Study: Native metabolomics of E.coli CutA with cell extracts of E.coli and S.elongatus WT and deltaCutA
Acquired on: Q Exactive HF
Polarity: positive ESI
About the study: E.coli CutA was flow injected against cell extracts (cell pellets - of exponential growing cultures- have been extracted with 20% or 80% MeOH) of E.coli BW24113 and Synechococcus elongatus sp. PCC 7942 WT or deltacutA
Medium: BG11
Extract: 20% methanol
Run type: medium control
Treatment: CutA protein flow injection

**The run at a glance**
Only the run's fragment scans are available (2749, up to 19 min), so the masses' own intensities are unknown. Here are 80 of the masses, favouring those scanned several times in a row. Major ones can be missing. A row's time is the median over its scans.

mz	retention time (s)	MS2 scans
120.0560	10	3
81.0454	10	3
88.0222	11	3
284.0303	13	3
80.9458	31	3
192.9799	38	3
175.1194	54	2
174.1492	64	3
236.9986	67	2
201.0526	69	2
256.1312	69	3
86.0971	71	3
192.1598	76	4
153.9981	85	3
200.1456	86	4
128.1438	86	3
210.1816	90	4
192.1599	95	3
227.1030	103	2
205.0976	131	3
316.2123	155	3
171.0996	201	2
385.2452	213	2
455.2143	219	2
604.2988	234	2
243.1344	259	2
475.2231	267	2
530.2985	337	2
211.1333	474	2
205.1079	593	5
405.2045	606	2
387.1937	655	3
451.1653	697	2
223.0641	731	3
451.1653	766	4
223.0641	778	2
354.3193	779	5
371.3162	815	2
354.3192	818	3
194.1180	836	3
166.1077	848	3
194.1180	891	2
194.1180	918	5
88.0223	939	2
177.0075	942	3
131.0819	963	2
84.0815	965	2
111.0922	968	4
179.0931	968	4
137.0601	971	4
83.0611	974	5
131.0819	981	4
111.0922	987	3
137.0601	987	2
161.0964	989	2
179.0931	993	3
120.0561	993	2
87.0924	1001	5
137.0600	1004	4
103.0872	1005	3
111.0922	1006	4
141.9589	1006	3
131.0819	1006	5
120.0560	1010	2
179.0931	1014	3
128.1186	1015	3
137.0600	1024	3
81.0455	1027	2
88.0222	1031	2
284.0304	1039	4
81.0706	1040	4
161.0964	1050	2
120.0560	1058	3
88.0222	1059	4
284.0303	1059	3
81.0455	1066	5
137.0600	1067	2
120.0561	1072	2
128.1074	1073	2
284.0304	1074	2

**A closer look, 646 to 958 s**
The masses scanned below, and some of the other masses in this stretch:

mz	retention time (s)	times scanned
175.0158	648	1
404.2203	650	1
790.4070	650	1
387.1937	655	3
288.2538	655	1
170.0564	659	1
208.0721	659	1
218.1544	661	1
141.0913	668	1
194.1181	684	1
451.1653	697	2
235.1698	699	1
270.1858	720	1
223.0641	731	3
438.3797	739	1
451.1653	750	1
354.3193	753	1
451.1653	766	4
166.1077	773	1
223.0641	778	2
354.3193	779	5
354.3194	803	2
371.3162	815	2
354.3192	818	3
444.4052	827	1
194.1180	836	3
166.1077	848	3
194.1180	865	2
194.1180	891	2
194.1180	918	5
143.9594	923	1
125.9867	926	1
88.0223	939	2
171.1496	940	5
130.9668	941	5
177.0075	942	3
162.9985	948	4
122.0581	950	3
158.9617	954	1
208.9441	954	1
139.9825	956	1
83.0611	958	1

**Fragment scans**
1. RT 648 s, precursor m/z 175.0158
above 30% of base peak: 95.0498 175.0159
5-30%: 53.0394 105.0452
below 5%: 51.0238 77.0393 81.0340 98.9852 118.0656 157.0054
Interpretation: [M+H]+ of Phenylphosphoric acid (C6H7O4P); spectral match. OP(=O)(O)Oc1ccccc1. Compound class: Organic acids and derivatives > Organic phosphoric acids and derivatives.
Peak assignments:
- 53.0394: C4H5+
- 77.0393: C6H5+ phenyl
- 95.0498: C6H7O+ from *Oc1ccccc1
- 157.0054: C6H6O3P+ (H2O lost)
- 175.0159: C6H8O4P+ precursor

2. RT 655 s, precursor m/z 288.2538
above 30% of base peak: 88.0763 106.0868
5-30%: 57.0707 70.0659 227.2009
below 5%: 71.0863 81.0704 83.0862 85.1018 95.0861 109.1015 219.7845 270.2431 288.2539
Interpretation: [M+H]+ of Lauryl diethanolamide (C16H33NO3); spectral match. CCCCCCCCCCCC(=O)N(CCO)CCO Chain, branch and double-bond positions are not determined. Class: Lipids and lipid-like molecules > Fatty Acyls.
Peak assignments:
- 57.0707: C4H9+
- 70.0659: C4H8N+
- 71.0863: C5H11+
- 81.0704: C6H9+
- 83.0862: C6H11+
- 85.1018: C6H13+
- 88.0763: C4H10NO+
- 95.0861: C7H11+
- 106.0868: C4H12NO2+
- 109.1015: C8H13+
- 227.2009: C14H27O2+ (C2H7NO lost)
- 270.2431: C16H32NO2+ (H2O lost)
- 288.2539: C16H34NO3+ precursor

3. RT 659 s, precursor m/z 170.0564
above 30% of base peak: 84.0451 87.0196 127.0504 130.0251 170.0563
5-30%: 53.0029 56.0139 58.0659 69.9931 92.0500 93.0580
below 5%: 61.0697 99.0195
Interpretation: C6H8N3O3+; most likely C6H7N3O3 as [M+H]+. No structure assigned. Confidence 0.86.
Structure candidates for C6H7N3O3 [M+H]+, most likely first:
- 6-prop-2-enoxy-1H-1,3,5-triazine-2,4-dione, C=CCOc1nc(=O)[nH]c(=O)[nH]1: 0.12
- 1-prop-2-enyl-1,3,5-triazinane-2,4,6-trione, C=CCn1c(=O)[nH]c(=O)[nH]c1=O: 0.12
- not listed: 0.76
Peak assignments:
- 53.0029: C3HO+
- 56.0139: C2H2NO+
- 58.0659: C3H8N+
- 69.9931: C2NO2+
- 84.0451: C4H6NO+ (C2H2N2O2 lost)
- 87.0196: C2H3N2O2+ (C4H5NO lost)
- 127.0504: C5H7N2O2+ (HNCO lost)
- 130.0251: C3H4N3O3+ (C3H4 lost)
- 170.0563: C6H8N3O3+ precursor

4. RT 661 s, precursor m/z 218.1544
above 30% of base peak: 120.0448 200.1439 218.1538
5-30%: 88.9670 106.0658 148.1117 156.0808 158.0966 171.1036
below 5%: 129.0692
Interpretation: C14H20NO+; most likely C14H19NO as [M+H]+. No structure assigned. Confidence 0.73.
Peak assignments:
- 106.0658: C7H8N+
- 120.0448: C7H6NO+ (C7H14 lost)
- 148.1117: C10H14N+ (C4H6O lost)
- 156.0808: C11H10N+
- 158.0966: C11H12N+ (C3H8O lost)
- 200.1439: C14H18N+ (H2O lost)
- 218.1538: C14H20NO+ precursor

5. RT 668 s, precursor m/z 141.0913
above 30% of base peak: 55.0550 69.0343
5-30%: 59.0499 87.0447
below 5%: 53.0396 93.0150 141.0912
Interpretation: Ion formula C8H13O2+; adduct and structure open. Confidence 1.00.
Peak assignments:
- 55.0550: C4H7+ (C4H6O2 lost)
- 59.0499: C3H7O+ (C5H6O lost)
- 69.0343: C4H5O+ (C4H8O lost)
- 87.0447: C4H7O2+ (C4H6 lost)
- 141.0912: C8H13O2+ precursor

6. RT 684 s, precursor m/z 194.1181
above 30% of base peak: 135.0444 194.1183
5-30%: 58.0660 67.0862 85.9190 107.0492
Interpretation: [M]+ of C11H16NO2; best candidate, uncertain: (4-carboxyphenyl)methyl-trimethylazanium, C[N+](C)(C)Cc1ccc(C(=O)O)cc1. Confidence 0.58.
Structure candidates for C11H16NO2 [M]+, most likely first:
- (4-carboxyphenyl)methyl-trimethylazanium, C[N+](C)(C)Cc1ccc(C(=O)O)cc1: 0.58
- (3-carboxyphenyl)methyl-trimethylazanium, C[N+](C)(C)Cc1cccc(C(=O)O)c1: 0.06
- not listed: 0.36
Peak assignments:
- 58.0660: C3H8N+
- 107.0492: C7H7O+ (C4H9NO lost)
- 135.0444: C8H7O2+ (C3H9N lost)
- 194.1183: C11H16NO2+ precursor

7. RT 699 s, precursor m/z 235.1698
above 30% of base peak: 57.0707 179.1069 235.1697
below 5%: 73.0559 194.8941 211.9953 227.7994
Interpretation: C15H23O2+; most likely C15H22O2 as [M+H]+. No structure assigned. Confidence 0.97.
Structure candidates for C15H22O2 [M+H]+, most likely first:
- 3,5-Ditert-butyl-4-hydroxybenzaldehyde, CC(C)(C)c1cc(C=O)cc(C(C)(C)C)c1O: 0.48
- 3,5-Di-tert-butylsalicylaldehyde, CC(C)(C)c1cc(C=O)c(O)c(C(C)(C)C)c1: 0.05
- not listed: 0.47
Peak assignments:
- 57.0707: C4H9+
- 179.1069: C11H15O2+ (C4H8 lost)
- 235.1697: C15H23O2+ precursor

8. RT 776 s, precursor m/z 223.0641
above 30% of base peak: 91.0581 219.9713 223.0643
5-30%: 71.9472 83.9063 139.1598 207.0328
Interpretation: Likely metal adduct ion. A better scan would help confirm this. Confidence 0.82.

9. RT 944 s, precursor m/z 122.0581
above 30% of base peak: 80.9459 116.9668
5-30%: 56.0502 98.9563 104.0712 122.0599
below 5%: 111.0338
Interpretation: Likely inorganic or metal-containing ion. Confidence 0.80.

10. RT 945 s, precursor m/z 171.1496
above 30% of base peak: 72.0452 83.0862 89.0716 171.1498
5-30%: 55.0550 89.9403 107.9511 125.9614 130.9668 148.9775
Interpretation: C9H19N2O+; most likely C9H18N2O as [M+H]+. No structure assigned. Confidence 0.89.
Structure candidates for C9H18N2O [M+H]+, most likely first:
- 3-Cyclohexyl-1,1-dimethylurea, CN(C)C(=O)NC1CCCCC1: 0.28
- not listed: 0.72
Peak assignments:
- 55.0550: C4H7+
- 72.0452: C3H6NO+ (C6H13N lost)
- 83.0862: C6H11+ (C3H8N2O lost)
- 89.0716: C3H9N2O+ (C6H10 lost)
- 171.1498: C9H19N2O+ precursor

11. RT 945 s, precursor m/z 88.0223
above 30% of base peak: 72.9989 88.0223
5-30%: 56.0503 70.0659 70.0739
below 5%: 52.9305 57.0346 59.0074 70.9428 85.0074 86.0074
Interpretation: C3H6NS+; most likely C3H5NS as [M+H]+. No structure assigned. Confidence 0.75.
Structure candidates for C3H5NS [M+H]+, most likely first:
- Ethyl isothiocyanate, CCN=C=S: 0.12
- not listed: 0.88
Peak assignments:
- 56.0503: C3H6N+ (S lost)
- 88.0223: C3H6NS+ precursor

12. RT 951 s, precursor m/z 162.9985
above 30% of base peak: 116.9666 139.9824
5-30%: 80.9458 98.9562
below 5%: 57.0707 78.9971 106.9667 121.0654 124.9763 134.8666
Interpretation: Likely inorganic or metal-containing ion. Confidence 0.80.

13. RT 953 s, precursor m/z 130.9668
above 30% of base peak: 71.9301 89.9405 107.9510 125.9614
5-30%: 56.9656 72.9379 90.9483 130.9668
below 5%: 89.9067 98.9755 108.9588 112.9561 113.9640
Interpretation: Likely inorganic or metal-containing ion. Confidence 0.80.

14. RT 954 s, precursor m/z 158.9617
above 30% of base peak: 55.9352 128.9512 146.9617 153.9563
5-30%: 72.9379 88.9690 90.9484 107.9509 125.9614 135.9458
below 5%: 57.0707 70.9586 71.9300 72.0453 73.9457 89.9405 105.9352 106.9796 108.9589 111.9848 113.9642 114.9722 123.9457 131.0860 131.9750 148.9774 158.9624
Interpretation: Likely salt cluster ion. Confidence 0.80.

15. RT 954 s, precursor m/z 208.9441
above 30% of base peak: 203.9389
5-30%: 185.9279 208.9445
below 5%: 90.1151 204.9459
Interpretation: Likely inorganic or metal-containing ion. Confidence 0.80.

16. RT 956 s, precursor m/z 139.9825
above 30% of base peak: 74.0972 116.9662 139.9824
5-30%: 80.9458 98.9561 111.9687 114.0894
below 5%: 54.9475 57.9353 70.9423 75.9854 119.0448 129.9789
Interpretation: Likely inorganic or metal-containing ion. Confidence 0.80.

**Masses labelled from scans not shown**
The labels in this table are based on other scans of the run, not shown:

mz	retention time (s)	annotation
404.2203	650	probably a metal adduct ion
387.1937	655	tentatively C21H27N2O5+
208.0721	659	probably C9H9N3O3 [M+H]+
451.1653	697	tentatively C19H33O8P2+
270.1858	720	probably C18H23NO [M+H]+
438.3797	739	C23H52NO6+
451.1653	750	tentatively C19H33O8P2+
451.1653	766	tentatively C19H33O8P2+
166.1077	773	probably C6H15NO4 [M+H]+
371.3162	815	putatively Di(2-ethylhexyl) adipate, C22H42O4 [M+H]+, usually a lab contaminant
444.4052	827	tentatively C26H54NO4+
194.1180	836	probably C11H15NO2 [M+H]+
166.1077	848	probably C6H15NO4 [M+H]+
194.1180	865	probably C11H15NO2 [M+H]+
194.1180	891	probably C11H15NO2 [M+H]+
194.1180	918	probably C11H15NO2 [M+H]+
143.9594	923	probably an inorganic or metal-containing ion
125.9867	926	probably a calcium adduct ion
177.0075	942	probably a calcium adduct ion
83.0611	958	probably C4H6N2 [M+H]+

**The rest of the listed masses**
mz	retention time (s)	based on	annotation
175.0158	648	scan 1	putatively Phenylphosphoric acid, C6H7O4P [M+H]+
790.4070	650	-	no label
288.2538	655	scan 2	putatively Lauryl diethanolamide or an isomer, C16H33NO3 [M+H]+, usually a lab contaminant
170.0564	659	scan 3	probably C6H7N3O3 [M+H]+
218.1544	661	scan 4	probably C14H19NO [M+H]+
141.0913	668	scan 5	C8H13O2+
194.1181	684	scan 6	tentatively (4-carboxyphenyl)methyl-trimethylazanium, C11H16NO2 [M]+, usually a lab contaminant
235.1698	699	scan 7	probably C15H22O2 [M+H]+
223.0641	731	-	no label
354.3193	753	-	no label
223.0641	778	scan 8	probably a metal adduct ion
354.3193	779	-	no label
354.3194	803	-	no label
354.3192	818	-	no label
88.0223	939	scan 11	probably C3H5NS [M+H]+
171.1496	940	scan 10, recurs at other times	probably C9H18N2O [M+H]+ (perhaps background, or a peak's tail)
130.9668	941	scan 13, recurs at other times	probably an inorganic or metal-containing ion (perhaps background, or a peak's tail)
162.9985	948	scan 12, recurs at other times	probably an inorganic or metal-containing ion (perhaps background, or a peak's tail)
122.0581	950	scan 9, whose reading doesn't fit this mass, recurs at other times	no label (perhaps background, or a peak's tail)
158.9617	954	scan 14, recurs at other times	probably a salt cluster ion (perhaps background, or a peak's tail)
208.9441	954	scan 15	probably an inorganic or metal-containing ion
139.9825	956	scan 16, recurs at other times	probably an inorganic or metal-containing ion (perhaps background, or a peak's tail)